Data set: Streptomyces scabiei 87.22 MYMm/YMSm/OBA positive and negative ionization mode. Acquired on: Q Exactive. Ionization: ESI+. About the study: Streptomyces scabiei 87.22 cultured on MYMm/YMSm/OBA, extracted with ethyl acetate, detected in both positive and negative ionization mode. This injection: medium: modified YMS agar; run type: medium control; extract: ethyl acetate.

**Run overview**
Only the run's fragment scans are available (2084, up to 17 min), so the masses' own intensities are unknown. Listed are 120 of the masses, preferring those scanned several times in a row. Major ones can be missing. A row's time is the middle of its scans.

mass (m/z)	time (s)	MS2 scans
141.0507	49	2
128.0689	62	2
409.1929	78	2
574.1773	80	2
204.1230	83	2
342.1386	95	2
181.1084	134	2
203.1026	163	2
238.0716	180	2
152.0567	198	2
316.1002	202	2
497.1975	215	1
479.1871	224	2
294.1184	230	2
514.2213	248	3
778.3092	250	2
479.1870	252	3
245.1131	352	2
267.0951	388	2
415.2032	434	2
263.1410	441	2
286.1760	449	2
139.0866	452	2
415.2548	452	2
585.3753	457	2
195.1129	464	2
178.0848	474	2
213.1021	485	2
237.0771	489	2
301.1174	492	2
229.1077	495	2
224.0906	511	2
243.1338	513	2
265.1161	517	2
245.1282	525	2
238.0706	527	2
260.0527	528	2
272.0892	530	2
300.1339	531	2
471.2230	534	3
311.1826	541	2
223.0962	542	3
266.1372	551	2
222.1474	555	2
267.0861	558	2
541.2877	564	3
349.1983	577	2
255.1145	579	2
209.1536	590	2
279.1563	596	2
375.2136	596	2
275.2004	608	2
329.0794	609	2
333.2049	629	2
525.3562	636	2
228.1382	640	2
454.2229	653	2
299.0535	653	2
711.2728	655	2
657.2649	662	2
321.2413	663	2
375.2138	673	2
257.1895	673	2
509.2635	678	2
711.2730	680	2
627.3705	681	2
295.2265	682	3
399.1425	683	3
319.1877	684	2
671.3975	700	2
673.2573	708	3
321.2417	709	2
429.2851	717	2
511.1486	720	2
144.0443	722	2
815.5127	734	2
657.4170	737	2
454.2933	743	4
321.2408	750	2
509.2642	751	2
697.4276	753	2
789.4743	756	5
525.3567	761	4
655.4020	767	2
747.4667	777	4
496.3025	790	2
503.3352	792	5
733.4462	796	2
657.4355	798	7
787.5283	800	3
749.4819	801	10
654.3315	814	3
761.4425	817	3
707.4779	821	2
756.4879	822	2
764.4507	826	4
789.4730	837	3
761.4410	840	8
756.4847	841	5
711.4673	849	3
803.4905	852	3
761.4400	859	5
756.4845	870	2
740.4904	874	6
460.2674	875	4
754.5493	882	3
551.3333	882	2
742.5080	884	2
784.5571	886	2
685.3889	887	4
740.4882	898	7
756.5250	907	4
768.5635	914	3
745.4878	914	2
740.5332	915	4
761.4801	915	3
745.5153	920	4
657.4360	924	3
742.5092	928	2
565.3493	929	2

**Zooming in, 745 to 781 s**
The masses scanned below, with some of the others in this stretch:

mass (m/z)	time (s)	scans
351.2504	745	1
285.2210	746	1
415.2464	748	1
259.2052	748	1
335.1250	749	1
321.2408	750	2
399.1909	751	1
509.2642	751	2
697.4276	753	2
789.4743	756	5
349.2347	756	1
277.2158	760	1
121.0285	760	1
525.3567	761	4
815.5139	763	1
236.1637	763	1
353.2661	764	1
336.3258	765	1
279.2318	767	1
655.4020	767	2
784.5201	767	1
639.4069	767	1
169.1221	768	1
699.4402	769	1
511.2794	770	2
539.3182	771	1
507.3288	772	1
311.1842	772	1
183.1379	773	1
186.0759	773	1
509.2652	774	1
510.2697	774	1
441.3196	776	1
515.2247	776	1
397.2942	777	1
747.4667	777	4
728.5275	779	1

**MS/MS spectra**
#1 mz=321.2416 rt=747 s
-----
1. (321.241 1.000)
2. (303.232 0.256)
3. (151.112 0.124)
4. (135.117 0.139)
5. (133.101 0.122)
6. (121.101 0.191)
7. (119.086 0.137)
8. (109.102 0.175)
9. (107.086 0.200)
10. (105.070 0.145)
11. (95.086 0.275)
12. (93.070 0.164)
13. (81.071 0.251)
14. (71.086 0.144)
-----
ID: Mass differences fit H2O to 303.232. By mass alone: 151.112 C10H15O+, 135.117 C10H15+, 133.101 C10H13+, 121.101 C9H13+, 119.086 C9H11+, 109.102 C8H13+, 107.086 C8H11+, 105.070 C8H9+, 95.086 C7H11+, 93.070 C7H9+. No formula scored well. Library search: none.

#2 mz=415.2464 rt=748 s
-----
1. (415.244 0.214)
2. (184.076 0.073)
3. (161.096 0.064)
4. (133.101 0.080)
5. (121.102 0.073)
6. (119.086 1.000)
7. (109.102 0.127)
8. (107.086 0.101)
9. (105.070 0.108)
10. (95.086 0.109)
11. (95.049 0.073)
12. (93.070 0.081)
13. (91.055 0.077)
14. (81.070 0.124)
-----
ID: Best ion formula, uncertain: C25H35O5+. This scan alone may not settle the call. (p = 0.64).
Annotated peaks:
415.244 = C25H35O5+ precursor
161.096 = C11H13O+
133.101 = C10H13+
121.102 = C9H13+
119.086 = C9H11+
109.102 = C8H13+
107.086 = C8H11+
105.070 = C8H9+
95.086 = C7H11+
95.049 = C6H7O+
93.070 = C7H9+
91.055 = C7H7+
81.070 = C6H9+

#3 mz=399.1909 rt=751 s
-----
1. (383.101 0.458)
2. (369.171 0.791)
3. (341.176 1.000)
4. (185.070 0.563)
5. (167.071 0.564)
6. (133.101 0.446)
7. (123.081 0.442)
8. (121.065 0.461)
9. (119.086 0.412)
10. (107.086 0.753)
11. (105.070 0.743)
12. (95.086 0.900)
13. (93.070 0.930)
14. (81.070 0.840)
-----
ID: By mass alone: 133.101 C10H13+, 123.081 C8H11O+, 121.065 C8H9O+, 119.086 C9H11+, 107.086 C8H11+, 105.070 C8H9+, 95.086 C7H11+, 93.070 C7H9+, 81.070 C6H9+. No formula scored well. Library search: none.

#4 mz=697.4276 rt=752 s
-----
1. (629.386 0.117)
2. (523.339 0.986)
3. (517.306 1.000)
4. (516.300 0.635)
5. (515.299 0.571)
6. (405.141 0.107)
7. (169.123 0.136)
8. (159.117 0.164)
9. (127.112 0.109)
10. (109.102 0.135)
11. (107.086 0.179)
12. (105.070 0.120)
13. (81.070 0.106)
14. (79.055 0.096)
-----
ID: By mass alone: 169.123 C10H17O2+, 159.117 C12H15+, 127.112 C8H15O+, 109.102 C8H13+, 107.086 C8H11+, 105.070 C8H9+, 81.070 C6H9+. No formula scored well. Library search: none.

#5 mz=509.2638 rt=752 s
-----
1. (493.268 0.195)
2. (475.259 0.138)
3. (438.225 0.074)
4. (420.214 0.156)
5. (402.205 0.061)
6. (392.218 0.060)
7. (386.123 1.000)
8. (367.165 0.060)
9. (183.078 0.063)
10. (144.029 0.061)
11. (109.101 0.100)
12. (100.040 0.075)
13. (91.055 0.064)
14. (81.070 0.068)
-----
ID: Tentatively CC(=O)C1C(C)CC2C1C=CC1C3CC=CC(=O)NCCC(O)c4[nH]c(O)c(c4O)C(=O)C=CC3CC12 (C29H36N2O6, [M+H]+). Some main peaks are unassigned, so the spectrum may be mixed.

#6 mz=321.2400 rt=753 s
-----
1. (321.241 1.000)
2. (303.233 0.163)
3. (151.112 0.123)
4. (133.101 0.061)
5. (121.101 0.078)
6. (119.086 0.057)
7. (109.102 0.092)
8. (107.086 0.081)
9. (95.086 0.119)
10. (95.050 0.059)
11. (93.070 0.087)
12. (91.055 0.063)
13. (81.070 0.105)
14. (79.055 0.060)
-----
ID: Best ion formula, uncertain: C18H34NaO3+. The call may need more than this one scan. (p = 0.69).
Annotated peaks:
321.241 = C18H34NaO3+ precursor
151.112 = C10H15O+
133.101 = C10H13+
121.101 = C9H13+
119.086 = C9H11+
109.102 = C8H13+
107.086 = C8H11+
95.086 = C7H11+
95.050 = C6H7O+
93.070 = C7H9+
91.055 = C7H7+
81.070 = C6H9+
79.055 = C6H7+

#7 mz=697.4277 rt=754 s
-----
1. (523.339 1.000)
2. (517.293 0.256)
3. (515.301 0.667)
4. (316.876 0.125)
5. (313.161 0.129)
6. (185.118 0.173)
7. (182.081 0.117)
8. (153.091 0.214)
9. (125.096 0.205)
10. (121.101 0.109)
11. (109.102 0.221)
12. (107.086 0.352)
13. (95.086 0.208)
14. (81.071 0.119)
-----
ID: By mass alone: 125.096 C8H13O+, 121.101 C9H13+, 107.086 C8H11+, 95.086 C7H11+. No formula scored well. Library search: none.

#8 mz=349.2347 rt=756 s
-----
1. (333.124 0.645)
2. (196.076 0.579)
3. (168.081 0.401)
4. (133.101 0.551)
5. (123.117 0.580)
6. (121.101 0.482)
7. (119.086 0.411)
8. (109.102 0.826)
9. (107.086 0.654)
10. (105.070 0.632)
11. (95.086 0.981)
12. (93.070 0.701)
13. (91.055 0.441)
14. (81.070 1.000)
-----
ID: By mass alone: 133.101 C10H13+, 123.117 C9H15+, 121.101 C9H13+, 119.086 C9H11+, 109.102 C8H13+, 107.086 C8H11+, 105.070 C8H9+, 95.086 C7H11+, 93.070 C7H9+, 91.055 C7H7+, 81.070 C6H9+. Commonly read as 91.055 (benzyl or tropylium), though other structures fit. No formula scored well. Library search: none.

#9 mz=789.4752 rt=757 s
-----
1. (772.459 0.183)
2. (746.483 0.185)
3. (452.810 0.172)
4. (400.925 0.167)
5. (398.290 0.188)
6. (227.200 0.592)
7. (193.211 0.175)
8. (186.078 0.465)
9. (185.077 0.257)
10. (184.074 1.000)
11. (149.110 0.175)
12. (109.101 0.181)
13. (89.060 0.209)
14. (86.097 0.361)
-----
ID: By mass alone: 109.101 C8H13+, 89.060 C4H9O2+, 86.097 C5H12N+. Commonly read as 89.060 (polyethylene glycol unit), though other structures fit. No formula scored well. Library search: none.

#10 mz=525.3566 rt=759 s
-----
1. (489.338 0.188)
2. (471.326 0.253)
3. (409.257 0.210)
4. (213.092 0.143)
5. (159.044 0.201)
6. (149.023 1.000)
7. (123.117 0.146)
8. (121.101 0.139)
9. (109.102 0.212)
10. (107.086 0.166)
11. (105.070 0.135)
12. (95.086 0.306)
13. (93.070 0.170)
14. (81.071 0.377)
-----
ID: Mass differences fit 3 H2O to 471.326. By mass alone: 123.117 C9H15+, 121.101 C9H13+, 109.102 C8H13+, 107.086 C8H11+, 105.070 C8H9+, 95.086 C7H11+, 93.070 C7H9+. No formula scored well. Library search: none.

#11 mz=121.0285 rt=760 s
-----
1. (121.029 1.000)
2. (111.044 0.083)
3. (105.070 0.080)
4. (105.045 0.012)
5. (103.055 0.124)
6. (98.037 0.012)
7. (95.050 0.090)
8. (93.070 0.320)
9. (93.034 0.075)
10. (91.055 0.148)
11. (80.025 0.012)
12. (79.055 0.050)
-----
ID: The ion is C7H5O2+.

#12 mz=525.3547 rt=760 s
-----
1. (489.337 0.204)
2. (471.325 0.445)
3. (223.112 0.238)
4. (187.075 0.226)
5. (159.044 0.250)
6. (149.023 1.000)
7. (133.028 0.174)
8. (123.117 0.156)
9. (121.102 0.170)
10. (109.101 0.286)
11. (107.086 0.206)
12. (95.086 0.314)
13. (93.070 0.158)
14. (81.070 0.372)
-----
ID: Mass differences fit 3 H2O to 471.325. By mass alone: 123.117 C9H15+, 121.102 C9H13+, 109.101 C8H13+, 107.086 C8H11+, 95.086 C7H11+, 93.070 C7H9+, 81.070 C6H9+. Ranked ion formulas (unconfirmed): C26H54O8P+ 0.38; C31H50NaO5+ 0.10. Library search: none.

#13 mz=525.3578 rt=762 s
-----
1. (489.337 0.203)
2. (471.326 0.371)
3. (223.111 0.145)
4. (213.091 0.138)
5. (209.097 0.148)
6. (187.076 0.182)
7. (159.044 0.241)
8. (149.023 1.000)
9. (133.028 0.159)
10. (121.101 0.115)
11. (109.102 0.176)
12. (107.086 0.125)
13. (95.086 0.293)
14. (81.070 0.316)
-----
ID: Mass differences fit 2 H2O to 489.337. Ranked ion formulas (unconfirmed): C33H49O5+ 0.84. Assuming C33H49O5+: assigned ions: 489.337 C33H45O3+, 471.326 C33H43O2+, 223.111 C16H15O+, 213.091 C14H13O2+, 209.097 C15H13O+, 187.076 C12H11O2+, 159.044 C10H7O2+, 149.023 C8H5O3+, 133.028 C8H5O2+, 121.101 C9H13+, 109.102 C8H13+, 107.086 C8H11+, 95.086 C7H11+, 81.070 C6H9+. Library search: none.

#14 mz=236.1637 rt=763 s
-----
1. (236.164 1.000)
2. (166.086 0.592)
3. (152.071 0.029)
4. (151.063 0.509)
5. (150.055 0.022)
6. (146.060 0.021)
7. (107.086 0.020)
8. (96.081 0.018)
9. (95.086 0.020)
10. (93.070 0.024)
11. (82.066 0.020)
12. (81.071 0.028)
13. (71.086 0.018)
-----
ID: Tentatively Padimate A, CCCCCOC(=O)c1ccc(N(C)C)cc1 (C14H21NO2, [M+H]+). (p = 0.60). Class: Benzene and substituted derivatives.
Annotated peaks:
236.164 = C14H22NO2+ precursor
166.086 = C9H12NO2+ loss of C5H10
152.071 = C8H10NO2+ loss of C6H12
151.063 = C8H9NO2+•
93.070 = C7H9+
81.071 = C6H9+
Possible structures for C14H21NO2 [M+H]+ (probability):
Padimate A, CCCCCOC(=O)c1ccc(N(C)C)cc1: 0.75
3-methylbutyl 3-(dimethylamino)benzoate, CC(C)CCOC(=O)c1cccc(N(C)C)c1: 0.04
other: 0.21

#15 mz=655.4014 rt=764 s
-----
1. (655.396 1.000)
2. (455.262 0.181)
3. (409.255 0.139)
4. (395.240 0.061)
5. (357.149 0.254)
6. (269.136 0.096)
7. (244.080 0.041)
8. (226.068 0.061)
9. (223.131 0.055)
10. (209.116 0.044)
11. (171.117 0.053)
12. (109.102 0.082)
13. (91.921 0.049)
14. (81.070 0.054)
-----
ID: By mass alone: 171.117 C13H15+, 109.102 C8H13+, 81.070 C6H9+. No formula scored well. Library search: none.

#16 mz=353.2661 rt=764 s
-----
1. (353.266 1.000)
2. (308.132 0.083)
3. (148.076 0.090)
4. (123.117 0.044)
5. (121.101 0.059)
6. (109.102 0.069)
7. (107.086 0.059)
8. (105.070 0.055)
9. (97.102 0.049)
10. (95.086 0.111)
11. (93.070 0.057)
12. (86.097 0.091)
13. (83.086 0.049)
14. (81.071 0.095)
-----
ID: By mass alone: 148.076 C9H10NO+, 123.117 C9H15+, 121.101 C9H13+, 109.102 C8H13+, 107.086 C8H11+, 105.070 C8H9+, 97.102 C7H13+, 95.086 C7H11+, 93.070 C7H9+, 86.097 C5H12N+, 83.086 C6H11+. Commonly read as 86.097 (leucine or isoleucine immonium), though other structures fit. No formula scored well. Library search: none.

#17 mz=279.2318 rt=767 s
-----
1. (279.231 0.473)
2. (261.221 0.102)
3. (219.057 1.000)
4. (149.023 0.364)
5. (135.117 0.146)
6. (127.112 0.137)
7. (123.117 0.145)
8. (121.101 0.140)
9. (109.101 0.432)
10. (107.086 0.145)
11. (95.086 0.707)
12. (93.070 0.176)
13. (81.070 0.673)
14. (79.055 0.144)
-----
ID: The ion is C18H31O2+. (p = 1.00).
Annotated peaks:
279.231 = C18H31O2+ precursor
261.221 = C18H29O+ loss of H2O
135.117 = C10H15+
127.112 = C8H15O+
123.117 = C9H15+
121.101 = C9H13+
109.101 = C8H13+
107.086 = C8H11+
95.086 = C7H11+
93.070 = C7H9+
81.070 = C6H9+
79.055 = C6H7+

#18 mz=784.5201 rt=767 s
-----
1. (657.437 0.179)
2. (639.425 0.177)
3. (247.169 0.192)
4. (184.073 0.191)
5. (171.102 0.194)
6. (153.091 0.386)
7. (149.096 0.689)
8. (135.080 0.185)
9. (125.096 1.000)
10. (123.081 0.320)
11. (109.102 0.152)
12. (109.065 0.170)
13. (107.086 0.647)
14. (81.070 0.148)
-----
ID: Tentatively COC1CC(CC2CCC(C)C(C(C)C(=O)O)O2)OC2(OC(C)(C3CCC(C)(C4OC(C5OC(O)(COC(C)=O)C(C)CC5C)CC4C)O3)CC2C)C1C or a related isomer (C42H70O12, [M+NH4]+). (p = 0.52).
Annotated peaks:
657.437 = C39H61O8+
639.425 = C39H59O7+
247.169 = C16H23O2+
171.102 = C9H15O3+
153.091 = C9H13O2+
149.096 = C10H13O+
135.080 = C9H11O+
125.096 = C8H13O+
123.081 = C8H11O+
109.102 = C8H13+
109.065 = C7H9O+
107.086 = C8H11+
81.070 = C6H9+
Possible structures for C42H70O12 [M+NH4]+ (probability):
COC1CC(CC2CCC(C)C(C(C)C(=O)O)O2)OC2(OC(C)(C3CCC(C)(C4OC(C5OC(O)(COC(C)=O)C(C)CC5C)CC4C)O3)CC2C)C1C: 0.25
other: 0.75

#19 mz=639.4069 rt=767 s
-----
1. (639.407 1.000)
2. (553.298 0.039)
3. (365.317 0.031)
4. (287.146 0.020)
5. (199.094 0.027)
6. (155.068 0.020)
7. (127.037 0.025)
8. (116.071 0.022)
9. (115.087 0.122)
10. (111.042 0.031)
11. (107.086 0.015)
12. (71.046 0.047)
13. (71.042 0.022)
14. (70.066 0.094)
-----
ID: By mass alone: 116.071 C5H10NO2+, 115.087 C5H11N2O+, 107.086 C8H11+. No formula scored well. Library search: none.

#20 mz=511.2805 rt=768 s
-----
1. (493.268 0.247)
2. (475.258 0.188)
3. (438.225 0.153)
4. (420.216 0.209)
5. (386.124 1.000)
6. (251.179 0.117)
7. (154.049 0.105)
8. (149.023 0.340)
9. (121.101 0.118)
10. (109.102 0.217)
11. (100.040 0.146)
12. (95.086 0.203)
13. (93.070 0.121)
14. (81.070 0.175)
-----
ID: Likely formula C29H38N2O6 ([M+H]+, ion C29H39N2O6+).

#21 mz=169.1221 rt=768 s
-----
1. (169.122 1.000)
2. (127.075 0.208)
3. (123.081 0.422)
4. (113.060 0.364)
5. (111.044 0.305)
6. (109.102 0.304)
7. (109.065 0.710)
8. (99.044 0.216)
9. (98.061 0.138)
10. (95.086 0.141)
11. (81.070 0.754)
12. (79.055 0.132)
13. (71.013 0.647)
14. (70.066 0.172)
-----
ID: Mass differences fit C3H6 to 127.075, C2H6O to 123.081, C4H8 to 113.060, C2H4O2 to 109.102. By mass alone: 127.075 C7H11O2+, 123.081 C8H11O+, 113.060 C6H9O2+, 111.044 C6H7O2+, 109.102 C8H13+, 109.065 C7H9O+, 99.044 C5H7O2+, 98.061 C5H8NO+, 95.086 C7H11+, 81.070 C6H9+, 79.055 C6H7+. No formula scored well. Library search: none.

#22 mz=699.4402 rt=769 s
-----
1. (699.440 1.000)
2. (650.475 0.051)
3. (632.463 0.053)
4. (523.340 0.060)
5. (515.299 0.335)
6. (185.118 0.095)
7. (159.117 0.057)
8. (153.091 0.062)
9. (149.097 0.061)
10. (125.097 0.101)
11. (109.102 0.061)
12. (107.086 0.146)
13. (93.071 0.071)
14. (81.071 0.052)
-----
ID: By mass alone: 159.117 C12H15+, 153.091 C9H13O2+, 149.097 C10H13O+, 125.097 C8H13O+, 107.086 C8H11+. No formula scored well. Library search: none.

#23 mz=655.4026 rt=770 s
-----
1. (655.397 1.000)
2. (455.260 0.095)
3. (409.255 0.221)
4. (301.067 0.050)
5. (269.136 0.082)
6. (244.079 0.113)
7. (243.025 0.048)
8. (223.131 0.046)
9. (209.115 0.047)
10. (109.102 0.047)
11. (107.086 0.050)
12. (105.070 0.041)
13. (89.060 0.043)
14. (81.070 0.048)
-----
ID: By mass alone: 109.102 C8H13+, 107.086 C8H11+, 105.070 C8H9+, 89.060 C4H9O2+, 81.070 C6H9+. Commonly read as 89.060 (polyethylene glycol unit), though other structures fit. No formula scored well. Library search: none.

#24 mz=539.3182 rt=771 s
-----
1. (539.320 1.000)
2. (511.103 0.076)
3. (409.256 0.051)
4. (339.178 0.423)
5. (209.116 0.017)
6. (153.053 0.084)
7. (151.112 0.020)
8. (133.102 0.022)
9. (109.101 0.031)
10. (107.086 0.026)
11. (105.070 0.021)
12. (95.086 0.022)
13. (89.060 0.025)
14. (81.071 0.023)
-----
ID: By mass alone: 133.102 C10H13+, 109.101 C8H13+, 107.086 C8H11+, 105.070 C8H9+, 95.086 C7H11+, 89.060 C4H9O2+. Ranked ion formulas (unconfirmed): C27H48NaO9+ 0.11. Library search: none.

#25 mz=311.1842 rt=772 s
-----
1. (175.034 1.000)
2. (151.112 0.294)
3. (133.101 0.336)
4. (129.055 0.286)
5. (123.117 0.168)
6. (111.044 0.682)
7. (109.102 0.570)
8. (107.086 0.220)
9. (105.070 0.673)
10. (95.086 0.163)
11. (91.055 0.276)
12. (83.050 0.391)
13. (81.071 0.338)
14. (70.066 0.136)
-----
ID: By mass alone: 151.112 C10H15O+, 133.101 C10H13+, 129.055 C6H9O3+, 123.117 C9H15+, 111.044 C6H7O2+, 109.102 C8H13+, 107.086 C8H11+, 105.070 C8H9+, 95.086 C7H11+, 91.055 C7H7+, 83.050 C5H7O+, 70.066 C4H8N+. Commonly read as 91.055 (benzyl or tropylium), though other structures fit. No formula scored well. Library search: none.

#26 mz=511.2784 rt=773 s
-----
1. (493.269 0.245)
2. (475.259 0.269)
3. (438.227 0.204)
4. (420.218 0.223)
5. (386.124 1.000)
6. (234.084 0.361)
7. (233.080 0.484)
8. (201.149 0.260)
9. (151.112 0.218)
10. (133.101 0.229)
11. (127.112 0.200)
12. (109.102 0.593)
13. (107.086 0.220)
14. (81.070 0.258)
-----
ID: Likely formula C29H38N2O6 ([M+H]+, ion C29H39N2O6+). (p = 0.93).
Annotated peaks:
493.269 = C29H37N2O5+ loss of H2O
475.259 = C29H35N2O4+ loss of 2 H2O
438.227 = C26H32NO5+ loss of C3H7NO
420.218 = C26H30NO4+ loss of C3H9NO2
233.080 = C13H13O4+
201.149 = C11H21O3+
151.112 = C10H15O+
133.101 = C10H13+
127.112 = C8H15O+
109.102 = C8H13+
107.086 = C8H11+
81.070 = C6H9+

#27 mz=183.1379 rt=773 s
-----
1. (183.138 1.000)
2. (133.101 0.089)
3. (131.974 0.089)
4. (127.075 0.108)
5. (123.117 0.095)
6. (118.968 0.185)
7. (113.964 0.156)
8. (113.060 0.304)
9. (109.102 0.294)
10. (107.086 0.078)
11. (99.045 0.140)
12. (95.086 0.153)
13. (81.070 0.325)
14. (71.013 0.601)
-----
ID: Likely formula C11H18O2 ([M+H]+, ion C11H19O2+). (p = 0.96).
Annotated peaks:
183.138 = C11H19O2+ precursor
133.101 = C10H13+
127.075 = C7H11O2+ loss of C4H8
123.117 = C9H15+ loss of C2H4O2
113.060 = C6H9O2+ loss of C5H10
109.102 = C8H13+ loss of C3H6O2
107.086 = C8H11+ loss of C3H8O2
99.045 = C5H7O2+ loss of C6H12
95.086 = C7H11+ loss of C4H8O2
81.070 = C6H9+
71.013 = C3H3O2+
Possible structures for C11H18O2 [M+H]+ (probability):
2-hexyl-2,3-dihydropyran-4-one, CCCCCCC1CC(=O)C=CO1: 0.14
other: 0.86

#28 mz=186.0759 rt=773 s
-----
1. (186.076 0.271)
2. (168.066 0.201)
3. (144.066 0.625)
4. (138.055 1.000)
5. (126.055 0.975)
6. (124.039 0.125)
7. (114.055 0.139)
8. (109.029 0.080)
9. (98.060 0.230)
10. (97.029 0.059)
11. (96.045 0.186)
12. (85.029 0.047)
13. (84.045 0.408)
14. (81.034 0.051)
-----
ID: The ion is C8H12NO4+. (p = 1.00). Class: Organooxygen compounds.
Annotated peaks:
186.076 = C8H12NO4+ precursor
168.066 = C8H10NO3+ loss of H2O
144.066 = C6H10NO3+ loss of C2H2O
138.055 = C7H8NO2+ loss of CH4O2
126.055 = C6H8NO2+ loss of C2H4O2
124.039 = C6H6NO2+ loss of C2H6O2
114.055 = C5H8NO2+ loss of C3H4O2
109.029 = C6H5O2+ loss of C2H7NO2
98.060 = C5H8NO+ loss of C3H4O3
97.029 = C5H5O2+ loss of C3H7NO2
96.045 = C5H6NO+ loss of C3H6O3
85.029 = C4H5O2+
84.045 = C4H6NO+
81.034 = C5H5O+

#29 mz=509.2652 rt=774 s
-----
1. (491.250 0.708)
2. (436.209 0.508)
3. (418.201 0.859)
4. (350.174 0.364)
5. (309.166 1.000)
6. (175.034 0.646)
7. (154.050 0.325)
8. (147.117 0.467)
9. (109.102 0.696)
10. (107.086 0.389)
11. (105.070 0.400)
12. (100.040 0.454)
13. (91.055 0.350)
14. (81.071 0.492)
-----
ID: Likely formula C29H36N2O6 ([M+H]+, ion C29H37N2O6+). (p = 0.82).
Annotated peaks:
154.050 = C7H8NO3+
147.117 = C11H15+
109.102 = C8H13+
107.086 = C8H11+
105.070 = C8H9+
100.040 = C4H6NO2+
91.055 = C7H7+
81.071 = C6H9+

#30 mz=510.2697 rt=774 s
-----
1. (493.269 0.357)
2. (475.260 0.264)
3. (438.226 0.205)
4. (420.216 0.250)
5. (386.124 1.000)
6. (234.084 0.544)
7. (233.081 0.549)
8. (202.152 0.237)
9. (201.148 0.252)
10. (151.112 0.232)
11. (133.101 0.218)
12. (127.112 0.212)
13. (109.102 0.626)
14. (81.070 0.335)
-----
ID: Best ion formula, uncertain: C29H37N2O6+. What was isolated is the M+1 isotope of that ion. (p = 0.76)

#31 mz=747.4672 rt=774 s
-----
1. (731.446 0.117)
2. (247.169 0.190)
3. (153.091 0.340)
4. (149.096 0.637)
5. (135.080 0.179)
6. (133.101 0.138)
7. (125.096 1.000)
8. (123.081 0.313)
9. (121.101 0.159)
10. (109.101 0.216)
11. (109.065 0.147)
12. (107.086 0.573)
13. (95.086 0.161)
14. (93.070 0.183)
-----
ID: Ranked ion formulas (unconfirmed): C42H67O11+ 0.75. If right, neutral C42H66O11, [M+H]+. Assuming C42H67O11+: fragments: 247.169 C16H23O2+, 153.091 C9H13O2+, 149.096 C10H13O+, 135.080 C9H11O+, 133.101 C10H13+, 125.096 C8H13O+, 123.081 C8H11O+, 121.101 C9H13+, 109.101 C8H13+, 109.065 C7H9O+, 107.086 C8H11+, 95.086 C7H11+, 93.070 C7H9+. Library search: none.

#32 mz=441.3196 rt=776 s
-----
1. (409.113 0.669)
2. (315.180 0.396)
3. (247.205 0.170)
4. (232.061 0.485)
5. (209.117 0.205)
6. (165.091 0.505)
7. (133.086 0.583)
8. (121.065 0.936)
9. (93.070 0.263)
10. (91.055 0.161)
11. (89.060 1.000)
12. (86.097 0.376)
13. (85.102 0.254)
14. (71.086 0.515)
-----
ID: By mass alone: 133.086 C6H13O3+, 121.065 C8H9O+, 93.070 C7H9+, 91.055 C7H7+, 89.060 C4H9O2+, 86.097 C5H12N+. Commonly read as 133.086 (polyethylene glycol unit), 91.055 (benzyl or tropylium), 89.060 (polyethylene glycol unit), though other structures fit. No formula scored well. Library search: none.

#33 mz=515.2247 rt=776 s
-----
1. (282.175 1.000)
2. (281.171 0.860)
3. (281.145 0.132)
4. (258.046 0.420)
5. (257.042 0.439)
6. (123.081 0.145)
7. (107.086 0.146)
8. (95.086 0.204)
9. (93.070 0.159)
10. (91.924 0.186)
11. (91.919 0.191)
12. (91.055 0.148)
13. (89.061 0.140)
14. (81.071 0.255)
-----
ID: Best ion formula, uncertain: C26H36NaO9+.

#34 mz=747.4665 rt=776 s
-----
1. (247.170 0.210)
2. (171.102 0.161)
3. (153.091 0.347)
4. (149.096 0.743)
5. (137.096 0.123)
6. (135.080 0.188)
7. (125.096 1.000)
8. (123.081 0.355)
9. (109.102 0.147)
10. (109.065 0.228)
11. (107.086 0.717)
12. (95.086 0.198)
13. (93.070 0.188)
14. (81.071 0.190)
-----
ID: Ranked ion formulas (unconfirmed): C42H67O11+ 0.53. If right, neutral C42H66O11, [M+H]+. Assuming C42H67O11+: fragment formulas: 247.170 C16H23O2+, 171.102 C9H15O3+, 153.091 C9H13O2+, 149.096 C10H13O+, 137.096 C9H13O+, 135.080 C9H11O+, 125.096 C8H13O+, 123.081 C8H11O+, 109.102 C8H13+, 109.065 C7H9O+, 107.086 C8H11+, 95.086 C7H11+, 93.070 C7H9+, 81.071 C6H9+. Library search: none.

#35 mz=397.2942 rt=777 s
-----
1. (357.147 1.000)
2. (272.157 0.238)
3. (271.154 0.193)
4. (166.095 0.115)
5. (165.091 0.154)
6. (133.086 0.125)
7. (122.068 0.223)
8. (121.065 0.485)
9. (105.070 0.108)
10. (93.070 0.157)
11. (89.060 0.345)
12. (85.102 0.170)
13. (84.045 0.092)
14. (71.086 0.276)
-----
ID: Likely formula C23H40O5 ([M+H]+, ion C23H41O5+). (p = 0.90).
Annotated peaks:
271.154 = C14H23O5+
165.091 = C10H13O2+
121.065 = C8H9O+
105.070 = C8H9+
93.070 = C7H9+
85.102 = C6H13+
71.086 = C5H11+
Possible structures for C23H40O5 [M+H]+ (probability):
nonoxynol 4, CCCCCCCCCc1ccc(OCCOCCOCCOCCO)cc1: 0.28
CCCCCCC(C)(C)c1ccc(OCCOCCOCCOCCO)cc1: 0.09
other: 0.63

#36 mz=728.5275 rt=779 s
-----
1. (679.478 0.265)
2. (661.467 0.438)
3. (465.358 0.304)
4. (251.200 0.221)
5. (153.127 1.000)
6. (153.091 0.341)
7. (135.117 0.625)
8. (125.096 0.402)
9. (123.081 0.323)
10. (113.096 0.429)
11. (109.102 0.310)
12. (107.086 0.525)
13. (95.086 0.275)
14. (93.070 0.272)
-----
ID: By mass alone: 153.127 C10H17O+, 153.091 C9H13O2+, 135.117 C10H15+, 125.096 C8H13O+, 123.081 C8H11O+, 113.096 C7H13O+, 109.102 C8H13+, 107.086 C8H11+, 95.086 C7H11+, 93.070 C7H9+. Ranked ion formulas (unconfirmed): C38H75NNaO10+ 0.13. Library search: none.

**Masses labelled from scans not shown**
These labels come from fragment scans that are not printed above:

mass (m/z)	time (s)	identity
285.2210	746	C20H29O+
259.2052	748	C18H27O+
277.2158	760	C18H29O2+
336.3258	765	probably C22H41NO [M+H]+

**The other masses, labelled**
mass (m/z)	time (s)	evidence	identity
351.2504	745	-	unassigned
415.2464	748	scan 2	tentatively C25H35O5+
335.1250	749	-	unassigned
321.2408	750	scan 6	tentatively C18H34NaO3+
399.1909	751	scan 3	unassigned
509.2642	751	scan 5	tentatively CC(=O)C1C(C)CC2C1C=CC1C3CC=CC(=O)NCCC(O)c4[nH]c(O)c(c4O)C(=O)C=CC3CC12, C29H36N2O6 [M+H]+ (the spectrum may be mixed)
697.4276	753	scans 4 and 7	unassigned
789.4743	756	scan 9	unassigned
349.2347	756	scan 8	unassigned
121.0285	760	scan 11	probably C7H5O2+
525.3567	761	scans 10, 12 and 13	unassigned
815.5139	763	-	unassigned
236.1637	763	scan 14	tentatively Padimate A, C14H21NO2 [M+H]+
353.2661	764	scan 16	unassigned
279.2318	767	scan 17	C18H31O2+
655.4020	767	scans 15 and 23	unassigned
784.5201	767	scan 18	tentatively COC1CC(CC2CCC(C)C(C(C)C(=O)O)O2)OC2(OC(C)(C3CCC(C)(C4OC(C5OC(O)(COC(C)=O)C(C)CC5C)CC4C)O3)CC2C)C1C or an isomer, C42H70O12 [M+NH4]+
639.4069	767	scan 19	unassigned
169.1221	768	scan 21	unassigned
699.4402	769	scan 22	unassigned
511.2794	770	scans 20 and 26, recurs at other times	probably C29H38N2O6 [M+H]+ (perhaps background, or a peak's tail)
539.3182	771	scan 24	unassigned
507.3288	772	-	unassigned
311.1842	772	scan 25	unassigned
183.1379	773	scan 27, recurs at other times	probably C11H18O2 [M+H]+ (perhaps background, or a peak's tail)
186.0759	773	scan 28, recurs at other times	C8H12NO4+ (perhaps background, or a peak's tail)
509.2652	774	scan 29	probably C29H36N2O6 [M+H]+
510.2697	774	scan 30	perhaps an isotope peak of C29H37N2O6+
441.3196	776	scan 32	unassigned
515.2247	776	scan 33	tentatively C26H36NaO9+
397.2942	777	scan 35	probably C23H40O5 [M+H]+
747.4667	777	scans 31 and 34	unassigned
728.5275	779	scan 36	unassigned